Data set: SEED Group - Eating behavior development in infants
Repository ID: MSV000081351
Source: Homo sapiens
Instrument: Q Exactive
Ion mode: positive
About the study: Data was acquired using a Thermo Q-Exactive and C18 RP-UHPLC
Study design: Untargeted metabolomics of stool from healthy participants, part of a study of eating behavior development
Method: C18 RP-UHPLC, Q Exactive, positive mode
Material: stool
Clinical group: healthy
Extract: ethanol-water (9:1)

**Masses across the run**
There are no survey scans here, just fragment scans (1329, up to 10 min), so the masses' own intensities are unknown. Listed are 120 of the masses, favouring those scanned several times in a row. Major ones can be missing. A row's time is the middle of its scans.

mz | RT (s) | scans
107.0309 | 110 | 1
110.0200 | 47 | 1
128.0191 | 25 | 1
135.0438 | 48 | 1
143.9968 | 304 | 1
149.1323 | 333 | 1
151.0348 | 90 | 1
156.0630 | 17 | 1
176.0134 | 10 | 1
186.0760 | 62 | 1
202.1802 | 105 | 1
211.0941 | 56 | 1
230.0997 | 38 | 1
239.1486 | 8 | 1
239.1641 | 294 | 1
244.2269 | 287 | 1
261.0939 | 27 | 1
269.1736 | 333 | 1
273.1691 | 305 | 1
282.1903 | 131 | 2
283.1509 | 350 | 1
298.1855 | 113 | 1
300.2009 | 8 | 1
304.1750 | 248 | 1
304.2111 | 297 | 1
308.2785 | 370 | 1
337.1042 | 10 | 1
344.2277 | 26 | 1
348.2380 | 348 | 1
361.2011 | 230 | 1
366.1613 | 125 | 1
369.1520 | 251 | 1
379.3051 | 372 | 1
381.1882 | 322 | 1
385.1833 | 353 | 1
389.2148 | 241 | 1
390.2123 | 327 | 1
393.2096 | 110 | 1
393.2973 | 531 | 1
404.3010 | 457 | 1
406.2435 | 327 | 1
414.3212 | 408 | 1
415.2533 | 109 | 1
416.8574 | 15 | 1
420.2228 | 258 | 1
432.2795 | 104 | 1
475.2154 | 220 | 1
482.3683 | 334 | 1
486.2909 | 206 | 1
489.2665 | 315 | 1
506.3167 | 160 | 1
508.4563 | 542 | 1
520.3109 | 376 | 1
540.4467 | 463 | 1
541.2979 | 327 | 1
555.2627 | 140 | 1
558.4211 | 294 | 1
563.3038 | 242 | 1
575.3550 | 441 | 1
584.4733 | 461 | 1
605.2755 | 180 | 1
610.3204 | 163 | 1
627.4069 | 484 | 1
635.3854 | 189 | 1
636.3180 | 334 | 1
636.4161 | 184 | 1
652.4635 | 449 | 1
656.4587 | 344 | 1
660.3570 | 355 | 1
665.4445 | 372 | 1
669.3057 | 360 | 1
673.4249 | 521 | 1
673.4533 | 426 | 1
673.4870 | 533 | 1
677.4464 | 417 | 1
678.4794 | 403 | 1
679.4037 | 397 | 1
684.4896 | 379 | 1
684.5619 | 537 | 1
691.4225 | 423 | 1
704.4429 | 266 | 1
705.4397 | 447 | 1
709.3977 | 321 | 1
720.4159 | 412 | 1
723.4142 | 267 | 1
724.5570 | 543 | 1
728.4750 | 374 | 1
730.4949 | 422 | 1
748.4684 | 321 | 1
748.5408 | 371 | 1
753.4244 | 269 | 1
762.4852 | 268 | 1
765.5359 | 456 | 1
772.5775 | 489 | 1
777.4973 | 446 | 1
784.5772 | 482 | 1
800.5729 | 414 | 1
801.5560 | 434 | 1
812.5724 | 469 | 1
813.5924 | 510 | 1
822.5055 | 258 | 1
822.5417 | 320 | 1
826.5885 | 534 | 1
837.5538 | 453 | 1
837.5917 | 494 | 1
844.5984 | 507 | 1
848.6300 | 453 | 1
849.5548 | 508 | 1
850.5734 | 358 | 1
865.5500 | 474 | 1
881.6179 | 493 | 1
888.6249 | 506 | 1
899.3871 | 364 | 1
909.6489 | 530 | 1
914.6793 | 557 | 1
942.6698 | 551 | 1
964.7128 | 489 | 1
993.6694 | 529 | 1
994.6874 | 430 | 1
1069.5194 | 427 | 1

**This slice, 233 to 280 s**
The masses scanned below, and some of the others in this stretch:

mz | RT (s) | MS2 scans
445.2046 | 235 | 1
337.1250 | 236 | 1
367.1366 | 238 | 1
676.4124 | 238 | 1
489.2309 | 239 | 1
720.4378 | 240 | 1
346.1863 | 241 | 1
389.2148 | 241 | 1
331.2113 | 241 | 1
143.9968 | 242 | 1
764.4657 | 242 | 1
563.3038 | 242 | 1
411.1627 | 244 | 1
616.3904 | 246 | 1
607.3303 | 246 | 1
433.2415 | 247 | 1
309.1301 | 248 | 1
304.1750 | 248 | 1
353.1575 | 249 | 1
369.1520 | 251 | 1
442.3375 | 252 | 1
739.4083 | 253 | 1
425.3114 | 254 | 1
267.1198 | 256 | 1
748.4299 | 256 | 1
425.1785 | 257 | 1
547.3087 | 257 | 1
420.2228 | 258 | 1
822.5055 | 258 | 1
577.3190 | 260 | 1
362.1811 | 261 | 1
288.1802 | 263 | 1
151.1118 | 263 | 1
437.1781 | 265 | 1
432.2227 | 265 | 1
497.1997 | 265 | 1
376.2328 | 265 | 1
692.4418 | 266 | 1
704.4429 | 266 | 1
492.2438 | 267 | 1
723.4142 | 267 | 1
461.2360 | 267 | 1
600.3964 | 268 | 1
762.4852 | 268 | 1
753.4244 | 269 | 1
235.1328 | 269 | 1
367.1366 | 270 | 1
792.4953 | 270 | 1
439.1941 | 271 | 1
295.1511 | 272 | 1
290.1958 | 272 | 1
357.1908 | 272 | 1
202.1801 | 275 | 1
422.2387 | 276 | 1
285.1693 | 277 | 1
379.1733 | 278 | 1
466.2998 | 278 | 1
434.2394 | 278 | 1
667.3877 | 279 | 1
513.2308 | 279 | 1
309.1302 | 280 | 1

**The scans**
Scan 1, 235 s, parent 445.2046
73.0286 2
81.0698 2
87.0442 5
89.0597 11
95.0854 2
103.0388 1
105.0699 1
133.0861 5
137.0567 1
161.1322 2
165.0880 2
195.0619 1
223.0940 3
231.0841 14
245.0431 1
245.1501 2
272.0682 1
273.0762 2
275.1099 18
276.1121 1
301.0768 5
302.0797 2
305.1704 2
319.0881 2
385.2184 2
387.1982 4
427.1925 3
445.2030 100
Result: Ion C19H34NaO10+, likely [M+Na]+ of C19H34O10; structure open.
Peak formulas, by exact mass:
445.2030 C19H34NaO10+ precursor
427.1925 C19H32NaO9+ loss of H2O
387.1982 C17H32NaO8+ loss of C2H2O2
275.1099 C10H20NaO7+
231.0841 C8H16NaO6+
223.0940 C10H16NaO4+
195.0619 C8H12NaO4+
165.0880 C8H14NaO2+
161.1322 C12H17+
137.0567 C6H10NaO2+
105.0699 C8H9+
103.0388 C4H7O3+
95.0854 C7H11+
89.0597 C4H9O2+
87.0442 C4H7O2+
81.0698 C6H9+
73.0286 C3H5O2+

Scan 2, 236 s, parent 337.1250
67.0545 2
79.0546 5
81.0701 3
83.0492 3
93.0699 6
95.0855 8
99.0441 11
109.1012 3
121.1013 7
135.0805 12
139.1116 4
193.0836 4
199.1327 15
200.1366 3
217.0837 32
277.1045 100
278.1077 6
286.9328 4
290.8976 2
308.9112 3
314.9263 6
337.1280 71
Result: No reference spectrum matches. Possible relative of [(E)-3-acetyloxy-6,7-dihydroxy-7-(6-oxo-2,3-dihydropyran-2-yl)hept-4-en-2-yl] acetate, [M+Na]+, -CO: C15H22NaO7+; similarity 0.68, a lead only. Tentative formulas, best first: C15H22NaO7+, score 0.19. Precursor loses C2H4O2 to 277.1045. Low-mass fragments fit 135.0805 C9H11O+, 121.1013 C9H13+, 99.0441 C5H7O2+, 95.0855 C7H11+, 93.0699 C7H9+.

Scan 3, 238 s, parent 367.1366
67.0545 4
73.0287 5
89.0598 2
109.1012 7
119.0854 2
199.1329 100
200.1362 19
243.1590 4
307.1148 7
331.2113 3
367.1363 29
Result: Ion C16H24NaO8+, likely [M+Na]+ of C16H24O8; structure open.
Peak formulas, by exact mass:
367.1363 C16H24NaO8+ precursor
307.1148 C14H20NaO6+ loss of C2H4O2
243.1590 C13H23O4+
199.1329 C11H19O3+
109.1012 C8H13+
73.0287 C3H5O2+

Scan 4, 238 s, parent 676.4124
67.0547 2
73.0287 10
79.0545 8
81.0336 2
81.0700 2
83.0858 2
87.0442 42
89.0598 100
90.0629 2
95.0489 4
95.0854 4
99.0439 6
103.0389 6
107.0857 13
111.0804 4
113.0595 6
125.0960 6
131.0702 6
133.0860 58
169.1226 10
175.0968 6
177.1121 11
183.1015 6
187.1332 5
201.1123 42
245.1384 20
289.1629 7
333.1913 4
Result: Ion C30H62NO15+, likely [M+NH4]+ of C30H58O15; structure open.
Structure candidates for C30H58O15 [M+NH4]+, most likely first:
O=C(O)CCCCCCC(=O)OCCOCCOCCOCCOCCOCCOCCOCCOCCOCCOCCO (in silico) 7%
O=C(CCCCCCC(=O)OCCOCCOCCOCCOCCOCCO)OCCOCCOCCOCCOCCO (in silico) 4%
other 89%
Peak formulas, by exact mass:
245.1384 C12H21O5+
201.1123 C10H17O4+
187.1332 C10H19O3+
183.1015 C10H15O3+
177.1121 C8H17O4+
175.0968 C8H15O4+
169.1226 C10H17O2+
131.0702 C6H11O3+
125.0960 C8H13O+
113.0595 C6H9O2+
111.0804 C7H11O+
107.0857 C8H11+
103.0389 C4H7O3+
99.0439 C5H7O2+
89.0598 C4H9O2+
87.0442 C4H7O2+
79.0545 C6H7+
73.0287 C3H5O2+

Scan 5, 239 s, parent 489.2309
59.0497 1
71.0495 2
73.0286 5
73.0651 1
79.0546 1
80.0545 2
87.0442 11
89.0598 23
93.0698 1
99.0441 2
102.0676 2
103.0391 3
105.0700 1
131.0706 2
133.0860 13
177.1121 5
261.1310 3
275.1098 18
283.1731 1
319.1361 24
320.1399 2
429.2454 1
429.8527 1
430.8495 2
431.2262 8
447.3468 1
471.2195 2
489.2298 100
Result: Ion C21H38NaO11+, likely [M+Na]+ of C21H38O11; structure open.
Peak formulas, by exact mass:
489.2298 C21H38NaO11+ precursor
471.2195 C21H36NaO10+ loss of H2O
319.1361 C12H24NaO8+
275.1098 C10H20NaO7+
261.1310 C10H22NaO6+
177.1121 C8H17O4+
131.0706 C6H11O3+
105.0700 C8H9+
103.0391 C4H7O3+
99.0441 C5H7O2+
93.0698 C7H9+
89.0598 C4H9O2+
87.0442 C4H7O2+
79.0546 C6H7+
73.0651 C4H9O+
73.0286 C3H5O2+
71.0495 C4H7O+
59.0497 C3H7O+

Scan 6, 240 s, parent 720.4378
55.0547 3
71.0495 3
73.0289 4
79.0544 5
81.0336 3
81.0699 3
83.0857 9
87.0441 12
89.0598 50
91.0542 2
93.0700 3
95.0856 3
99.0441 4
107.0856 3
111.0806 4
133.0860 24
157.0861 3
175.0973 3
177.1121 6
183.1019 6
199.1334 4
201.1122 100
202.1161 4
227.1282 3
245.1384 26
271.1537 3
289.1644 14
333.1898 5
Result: Ion C32H66NO16+, likely [M+NH4]+ of C32H62O16; structure open.
Structure candidates for C32H62O16 [M+NH4]+, most likely first:
O=C(CCCCCCC(=O)OCCOCCOCCOCCOCCOCCO)OCCOCCOCCOCCOCCOCCO (in silico) 8%
O=C(O)CCCCCCC(=O)OCCOCCOCCOCCOCCOCCOCCOCCOCCOCCOCCOCCO (in silico) 8%
other 84%
Peak formulas, by exact mass:
333.1898 C16H29O7+
289.1644 C14H25O6+
245.1384 C12H21O5+
201.1122 C10H17O4+
199.1334 C11H19O3+
183.1019 C10H15O3+
177.1121 C8H17O4+
111.0806 C7H11O+
89.0598 C4H9O2+
87.0441 C4H7O2+
83.0857 C6H11+
79.0544 C6H7+
73.0289 C3H5O2+

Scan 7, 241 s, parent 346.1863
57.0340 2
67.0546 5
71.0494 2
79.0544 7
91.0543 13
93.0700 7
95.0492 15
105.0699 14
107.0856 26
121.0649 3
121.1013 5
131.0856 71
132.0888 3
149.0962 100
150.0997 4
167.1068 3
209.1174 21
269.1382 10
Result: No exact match. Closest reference: 2-(hydroxymethyl)-6-(6-hydroxy-6-methyl-3-propan-2-ylcyclohex-3-en-1-yl)oxyoxane-3,4,5-triol, CC(C)C1=CCC(C)(O)C(OC2OC(CO)C(O)C(O)C2O)C1 ([M+NH4]+ 350.2173), shifted by -4.0313 (-H4). Formula C16H24O7, [M+NH4]+. Treat the relationship as a lead only.
Peak formulas, by exact mass:
167.1068 C10H15O2+
149.0962 C10H13O+
131.0856 C10H11+
107.0856 C8H11+
105.0699 C8H9+
93.0700 C7H9+
91.0543 C7H7+
79.0544 C6H7+
67.0546 C5H7+

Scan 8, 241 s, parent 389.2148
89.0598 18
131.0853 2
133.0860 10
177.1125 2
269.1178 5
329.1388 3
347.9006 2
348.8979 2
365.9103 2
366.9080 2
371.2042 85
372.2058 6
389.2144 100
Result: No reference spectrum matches. No formula scored well. Precursor loses H2O to 371.2042. Low-mass fragments fit 89.0598 C4H9O2+. Often a marker: 89.0598 (polyethylene glycol unit); isomers are possible.

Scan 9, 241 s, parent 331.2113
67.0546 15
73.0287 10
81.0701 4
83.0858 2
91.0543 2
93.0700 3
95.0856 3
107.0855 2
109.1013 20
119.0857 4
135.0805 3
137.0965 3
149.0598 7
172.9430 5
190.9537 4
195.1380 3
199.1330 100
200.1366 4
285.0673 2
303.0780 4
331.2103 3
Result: Ion formula probably C17H31O6+.
Peak formulas, by exact mass:
331.2103 C17H31O6+ precursor
199.1330 C11H19O3+
149.0598 C9H9O2+
109.1013 C8H13+
73.0287 C3H5O2+
67.0546 C5H7+

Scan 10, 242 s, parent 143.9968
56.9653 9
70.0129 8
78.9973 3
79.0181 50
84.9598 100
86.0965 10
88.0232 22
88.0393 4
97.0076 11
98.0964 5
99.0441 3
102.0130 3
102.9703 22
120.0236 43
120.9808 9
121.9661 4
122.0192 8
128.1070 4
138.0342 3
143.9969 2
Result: Reads as inorganic or metal-containing ion. A better scan would help confirm this.

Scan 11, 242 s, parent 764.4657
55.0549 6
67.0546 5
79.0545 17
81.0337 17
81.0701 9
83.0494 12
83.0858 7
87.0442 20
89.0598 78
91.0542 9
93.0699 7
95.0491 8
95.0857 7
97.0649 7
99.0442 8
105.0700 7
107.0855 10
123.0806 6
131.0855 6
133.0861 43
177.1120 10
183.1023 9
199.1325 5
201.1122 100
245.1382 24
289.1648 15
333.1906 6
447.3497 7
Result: Ion formula probably C34H70NO17+.
Structure candidates for C34H66O17 [M+NH4]+, most likely first:
O=C(O)CCCCCCC(=O)OCCOCCOCCOCCOCCOCCOCCOCCOCCOCCOCCOCCOCCO (in silico) 17%
other 83%
Peak formulas, by exact mass:
333.1906 C16H29O7+
289.1648 C14H25O6+
245.1382 C12H21O5+
201.1122 C10H17O4+
199.1325 C11H19O3+
183.1023 C10H15O3+
177.1120 C8H17O4+
131.0855 C10H11+
123.0806 C8H11O+
107.0855 C8H11+
105.0700 C8H9+
99.0442 C5H7O2+
97.0649 C6H9O+
95.0857 C7H11+
95.0491 C6H7O+
93.0699 C7H9+
91.0542 C7H7+
89.0598 C4H9O2+
87.0442 C4H7O2+
83.0858 C6H11+
83.0494 C5H7O+
81.0701 C6H9+
81.0337 C5H5O+
79.0545 C6H7+
67.0546 C5H7+
55.0549 C4H7+

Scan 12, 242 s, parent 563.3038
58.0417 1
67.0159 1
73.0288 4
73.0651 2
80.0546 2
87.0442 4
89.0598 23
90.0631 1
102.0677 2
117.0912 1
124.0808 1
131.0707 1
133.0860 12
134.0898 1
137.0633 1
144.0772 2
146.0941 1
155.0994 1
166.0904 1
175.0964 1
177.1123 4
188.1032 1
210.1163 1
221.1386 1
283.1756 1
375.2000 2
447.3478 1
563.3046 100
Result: Ion C25H48NaO12+, likely [M+Na]+ of C25H48O12; structure open. Another ion of the same compound would help confirm this.
Peak formulas, by exact mass:
563.3046 C25H48NaO12+ precursor
221.1386 C10H21O5+
177.1123 C8H17O4+
89.0598 C4H9O2+
87.0442 C4H7O2+
73.0651 C4H9O+
73.0288 C3H5O2+
67.0159 C2H4NaO+

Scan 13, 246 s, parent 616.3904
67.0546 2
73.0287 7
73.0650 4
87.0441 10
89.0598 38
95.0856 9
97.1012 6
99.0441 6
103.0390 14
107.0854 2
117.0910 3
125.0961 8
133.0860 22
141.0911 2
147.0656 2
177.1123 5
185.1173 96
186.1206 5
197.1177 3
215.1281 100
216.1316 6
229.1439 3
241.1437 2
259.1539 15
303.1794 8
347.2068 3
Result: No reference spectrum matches. No formula scored well. Low-mass fragments fit 125.0961 C8H13O+, 103.0390 C4H7O3+, 99.0441 C5H7O2+, 97.1012 C7H13+, 95.0856 C7H11+, 89.0598 C4H9O2+, 87.0441 C4H7O2+, 73.0287 C3H5O2+. Often a marker: 89.0598 (polyethylene glycol unit); isomers are possible.

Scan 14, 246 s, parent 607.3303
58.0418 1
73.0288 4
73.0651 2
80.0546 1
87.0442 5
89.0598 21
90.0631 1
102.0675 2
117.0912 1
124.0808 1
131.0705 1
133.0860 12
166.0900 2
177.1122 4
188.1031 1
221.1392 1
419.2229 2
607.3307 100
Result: Ion formula probably C29H51O13+. A better scan would help confirm this.
Structure candidates for C29H50O13 [M+H]+, most likely first:
O=Cc1ccc(OCCOCCOCCOCCOCCOCCOCCOCCOCCOCCOCCO)cc1 15%
other 85%
Peak formulas, by exact mass:
607.3307 C29H51O13+ precursor
221.1392 C10H21O5+
177.1122 C8H17O4+
131.0705 C6H11O3+
117.0912 C6H13O2+
89.0598 C4H9O2+
87.0442 C4H7O2+
73.0651 C4H9O+
73.0288 C3H5O2+

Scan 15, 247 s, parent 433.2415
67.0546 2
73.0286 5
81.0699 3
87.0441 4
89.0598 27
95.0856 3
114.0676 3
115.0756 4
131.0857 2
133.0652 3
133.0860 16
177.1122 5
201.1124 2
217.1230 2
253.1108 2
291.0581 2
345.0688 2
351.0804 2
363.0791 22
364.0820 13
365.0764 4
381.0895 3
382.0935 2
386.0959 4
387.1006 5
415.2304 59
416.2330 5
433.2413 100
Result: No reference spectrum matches. No formula scored well. Precursor loses H2O to 415.2304. Low-mass fragments fit 115.0756 C6H11O2+, 95.0856 C7H11+, 89.0598 C4H9O2+, 87.0441 C4H7O2+, 81.0699 C6H9+, 73.0286 C3H5O2+. Often a marker: 89.0598 (polyethylene glycol unit); isomers are possible.

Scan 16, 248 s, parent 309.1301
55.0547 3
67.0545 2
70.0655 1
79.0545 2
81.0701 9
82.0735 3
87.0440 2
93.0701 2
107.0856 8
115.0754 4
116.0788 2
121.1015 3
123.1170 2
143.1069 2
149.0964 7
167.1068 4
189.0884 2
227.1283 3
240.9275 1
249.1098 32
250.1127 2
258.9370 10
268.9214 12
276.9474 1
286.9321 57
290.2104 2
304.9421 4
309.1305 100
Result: Ion formula probably C14H22NaO6+. A better scan would help confirm this.

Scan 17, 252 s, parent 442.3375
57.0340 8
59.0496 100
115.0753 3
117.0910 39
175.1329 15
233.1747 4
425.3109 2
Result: [M+NH4]+ of C21H44O8, probably PPG (7), CC(O)COC(C)COC(C)COC(C)COC(C)COC(C)COC(C)CO. Class: Organooxygen compounds.
Structure candidates for C21H44O8 [M+NH4]+, most likely first:
PPG (7), CC(O)COC(C)COC(C)COC(C)COC(C)COC(C)COC(C)CO 86%
CC(O)COCC(C)OCC(C)OCC(C)OCC(C)OCC(C)OCC(C)O 3%
other 11%
Peak formulas, by exact mass:
233.1747 C12H25O4+
175.1329 C9H19O3+
117.0910 C6H13O2+
59.0496 C3H7O+
57.0340 C3H5O+

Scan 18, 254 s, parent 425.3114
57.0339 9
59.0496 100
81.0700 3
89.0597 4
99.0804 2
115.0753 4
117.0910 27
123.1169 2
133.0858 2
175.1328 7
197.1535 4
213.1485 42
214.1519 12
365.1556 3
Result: Appears at about the same time as scan 17, and together they fit one molecule, C21H44O8, as [M+NH4]+ there and [M+H]+ here. That would make the ion C21H45O8+.
Structure candidates for C21H44O8 [M+H]+, most likely first:
PPG (7), CC(O)COC(C)COC(C)COC(C)COC(C)COC(C)COC(C)CO 25%
other 75%
Peak formulas, by exact mass:
213.1485 C12H21O3+
197.1535 C12H21O2+
175.1328 C9H19O3+
117.0910 C6H13O2+
89.0597 C4H9O2+
59.0496 C3H7O+
57.0339 C3H5O+

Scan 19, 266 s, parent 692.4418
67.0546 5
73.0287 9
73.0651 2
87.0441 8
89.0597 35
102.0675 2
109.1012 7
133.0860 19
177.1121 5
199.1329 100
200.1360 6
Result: Ion C31H66NO15+, likely [M+NH4]+ of C31H62O15; structure open.
Structure candidates for C31H62O15 [M+NH4]+, most likely first:
O=C(CCCCCCCC(O)O)OCCOCCOCCOCCOCCOCCOCCOCCOCCOCCOCCO (in silico) 10%
O=C(CCCCCCC(O)CO)OCCOCCOCCOCCOCCOCCOCCOCCOCCOCCOCCO (in silico) 4%
other 86%
Peak formulas, by exact mass:
199.1329 C11H19O3+
177.1121 C8H17O4+
109.1012 C8H13+
89.0597 C4H9O2+
87.0441 C4H7O2+
73.0287 C3H5O2+
67.0546 C5H7+

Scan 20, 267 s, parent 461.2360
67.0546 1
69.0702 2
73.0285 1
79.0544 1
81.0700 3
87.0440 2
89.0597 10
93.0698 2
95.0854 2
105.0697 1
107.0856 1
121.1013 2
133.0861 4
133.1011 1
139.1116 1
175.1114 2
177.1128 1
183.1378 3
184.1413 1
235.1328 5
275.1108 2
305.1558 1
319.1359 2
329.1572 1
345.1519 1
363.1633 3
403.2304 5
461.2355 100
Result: Ion formula probably C20H38NaO10+.
Structure candidates for C20H38O10 [M+Na]+, most likely first:
CCCCCC(=O)OCCOCCOCCOCCOCCOCCOCC(=O)O 24%
other 76%
Peak formulas, by exact mass:
461.2355 C20H38NaO10+ precursor
403.2304 C18H36NaO8+ loss of C2H2O2
363.1633 C14H28NaO9+ loss of C6H10O
345.1519 C14H26NaO8+
329.1572 C14H26NaO7+
319.1359 C12H24NaO8+
305.1558 C12H26NaO7+
275.1108 C10H20NaO7+
235.1328 C14H19O3+
183.1378 C11H19O2+
177.1128 C8H17O4+
175.1114 C12H15O+
139.1116 C9H15O+
121.1013 C9H13+
107.0856 C8H11+
105.0697 C8H9+
95.0854 C7H11+
93.0698 C7H9+
89.0597 C4H9O2+
87.0440 C4H7O2+
81.0700 C6H9+
79.0544 C6H7+
73.0285 C3H5O2+
69.0702 C5H9+
67.0546 C5H7+

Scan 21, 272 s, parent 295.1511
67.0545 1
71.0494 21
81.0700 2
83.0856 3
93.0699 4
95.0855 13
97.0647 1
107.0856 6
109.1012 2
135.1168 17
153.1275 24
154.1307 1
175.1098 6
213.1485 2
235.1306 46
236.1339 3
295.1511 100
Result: Ion formula C14H24NaO5+; adduct and structure open. Another ion of the same compound would help confirm this.
Peak formulas, by exact mass:
295.1511 C14H24NaO5+ precursor
235.1306 C12H20NaO3+ loss of C2H4O2
213.1485 C12H21O3+ loss of C2H3NaO2
175.1098 C10H16NaO+
153.1275 C10H17O+
135.1168 C10H15+
109.1012 C8H13+
107.0856 C8H11+
95.0855 C7H11+
93.0699 C7H9+
83.0856 C6H11+
71.0494 C4H7O+

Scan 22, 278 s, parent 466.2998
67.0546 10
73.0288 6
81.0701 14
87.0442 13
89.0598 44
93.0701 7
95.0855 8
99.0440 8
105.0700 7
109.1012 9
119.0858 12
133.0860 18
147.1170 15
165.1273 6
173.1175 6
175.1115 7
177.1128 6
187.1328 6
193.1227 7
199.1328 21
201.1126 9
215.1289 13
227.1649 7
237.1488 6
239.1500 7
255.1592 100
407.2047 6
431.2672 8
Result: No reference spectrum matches. Tentative formulas, best first: C22H44NO9+, score 0.67. The first would be C22H40O9 as [M+NH4]+. If C22H44NO9+: fragments: 255.1592 C14H23O4+, 239.1500 C10H23O6+, 237.1488 C14H21O3+, 227.1649 C13H23O3+, 201.1126 C10H17O4+, 199.1328 C11H19O3+, 193.1227 C12H17O2+, 187.1328 C10H19O3+, 177.1128 C8H17O4+, 175.1115 C12H15O+, 173.1175 C9H17O3+, 165.1273 C11H17O+, 147.1170 C11H15+, 119.0858 C9H11+, 109.1012 C8H13+, 105.0700 C8H9+, 99.0440 C5H7O2+, 95.0855 C7H11+, 93.0701 C7H9+, 89.0598 C4H9O2+, 87.0442 C4H7O2+, 81.0701 C6H9+, 73.0288 C3H5O2+, 67.0546 C5H7+.

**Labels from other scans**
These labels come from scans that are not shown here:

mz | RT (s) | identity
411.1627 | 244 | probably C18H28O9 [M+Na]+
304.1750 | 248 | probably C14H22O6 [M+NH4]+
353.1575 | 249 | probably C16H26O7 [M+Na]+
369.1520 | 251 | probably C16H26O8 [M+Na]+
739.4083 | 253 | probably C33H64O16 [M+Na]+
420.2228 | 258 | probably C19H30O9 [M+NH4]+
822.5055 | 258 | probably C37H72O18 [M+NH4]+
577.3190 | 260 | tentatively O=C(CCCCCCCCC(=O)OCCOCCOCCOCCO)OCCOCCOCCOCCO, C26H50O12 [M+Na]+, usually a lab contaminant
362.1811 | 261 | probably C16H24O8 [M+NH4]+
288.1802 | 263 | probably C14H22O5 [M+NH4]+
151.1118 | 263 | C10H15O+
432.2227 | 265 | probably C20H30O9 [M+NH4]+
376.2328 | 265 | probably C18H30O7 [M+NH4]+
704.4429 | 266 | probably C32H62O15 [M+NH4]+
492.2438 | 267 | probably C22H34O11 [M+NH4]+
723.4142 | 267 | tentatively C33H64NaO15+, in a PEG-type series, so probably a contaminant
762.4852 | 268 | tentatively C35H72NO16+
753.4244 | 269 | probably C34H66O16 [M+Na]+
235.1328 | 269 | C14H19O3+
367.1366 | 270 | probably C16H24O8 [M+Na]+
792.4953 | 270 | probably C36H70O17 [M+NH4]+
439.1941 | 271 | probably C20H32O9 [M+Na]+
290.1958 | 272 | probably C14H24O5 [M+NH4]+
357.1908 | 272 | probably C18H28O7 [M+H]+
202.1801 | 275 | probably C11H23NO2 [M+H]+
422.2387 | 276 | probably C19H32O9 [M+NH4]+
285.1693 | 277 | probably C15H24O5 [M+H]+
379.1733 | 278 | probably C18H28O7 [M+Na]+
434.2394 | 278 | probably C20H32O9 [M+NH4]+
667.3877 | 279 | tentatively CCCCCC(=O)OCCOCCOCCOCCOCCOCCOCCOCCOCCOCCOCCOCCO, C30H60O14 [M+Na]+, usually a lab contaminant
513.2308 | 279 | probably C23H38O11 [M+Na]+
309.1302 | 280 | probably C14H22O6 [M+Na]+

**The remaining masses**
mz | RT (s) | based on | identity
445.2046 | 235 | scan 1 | probably C19H34O10 [M+Na]+
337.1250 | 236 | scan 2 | no label
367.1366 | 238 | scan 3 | probably C16H24O8 [M+Na]+
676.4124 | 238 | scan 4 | probably C30H58O15 [M+NH4]+, in a PEG-type series, so probably a contaminant
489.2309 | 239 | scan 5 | probably C21H38O11 [M+Na]+
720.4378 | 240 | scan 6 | probably C32H62O16 [M+NH4]+, in a PEG-type series, so probably a contaminant
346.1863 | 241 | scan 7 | probably C16H24O7 [M+NH4]+
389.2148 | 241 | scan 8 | no label
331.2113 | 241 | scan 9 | tentatively C17H31O6+
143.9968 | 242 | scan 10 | probably an inorganic or metal-containing ion
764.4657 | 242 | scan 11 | tentatively C34H70NO17+, in a PEG-type series, so probably a contaminant
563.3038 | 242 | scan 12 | probably C25H48O12 [M+Na]+
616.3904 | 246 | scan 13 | no label
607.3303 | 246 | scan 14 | tentatively C29H51O13+
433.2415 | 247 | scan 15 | no label
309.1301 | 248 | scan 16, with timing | probably [M+Na]+ of the molecule that gives 304.1750 (C14H22O6)
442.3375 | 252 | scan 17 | likely PPG (7), C21H44O8 [M+NH4]+, usually a lab contaminant
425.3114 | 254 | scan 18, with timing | probably [M+H]+ of the molecule that gives 442.3375 (likely PPG (7)), usually a lab contaminant
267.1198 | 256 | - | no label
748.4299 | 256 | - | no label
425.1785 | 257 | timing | probably [M+Na]+ of the molecule that gives 420.2228 (C19H30O9)
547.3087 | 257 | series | likely an ethoxylated polymer, one of a series with steps of C2H4O
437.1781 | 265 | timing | probably [M+Na]+ of the molecule that gives 432.2227 (C20H30O9)
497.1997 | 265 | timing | probably [M+Na]+ of the molecule that gives 492.2438 (C22H34O11)
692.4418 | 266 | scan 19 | probably C31H62O15 [M+NH4]+
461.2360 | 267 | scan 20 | tentatively C20H38NaO10+
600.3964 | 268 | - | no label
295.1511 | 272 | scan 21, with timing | probably [M+Na]+ of the molecule that gives 290.1958 (C14H24O5)
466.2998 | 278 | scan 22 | no label

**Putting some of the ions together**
- At 248 s, 2 masses probably come from one molecule, C14H22O6: 304.1750 [M+NH4]+ and 309.1301 [M+Na]+.
- At 252 s, 2 masses probably come from one molecule, likely PPG (7) (C21H44O8), usually a lab contaminant: 442.3375 [M+NH4]+ and 425.3114 [M+H]+.
- At 258 s, 2 masses probably come from one molecule, C19H30O9: 420.2228 [M+NH4]+ and 425.1785 [M+Na]+.
- At 265 s, 2 masses probably come from one molecule, C20H30O9: 432.2227 [M+NH4]+ and 437.1781 [M+Na]+.
- At 267 s, 2 masses probably come from one molecule, C22H34O11: 492.2438 [M+NH4]+ and 497.1997 [M+Na]+.
- At 272 s, 2 masses probably come from one molecule, C14H24O5: 290.1958 [M+NH4]+ and 295.1511 [M+Na]+.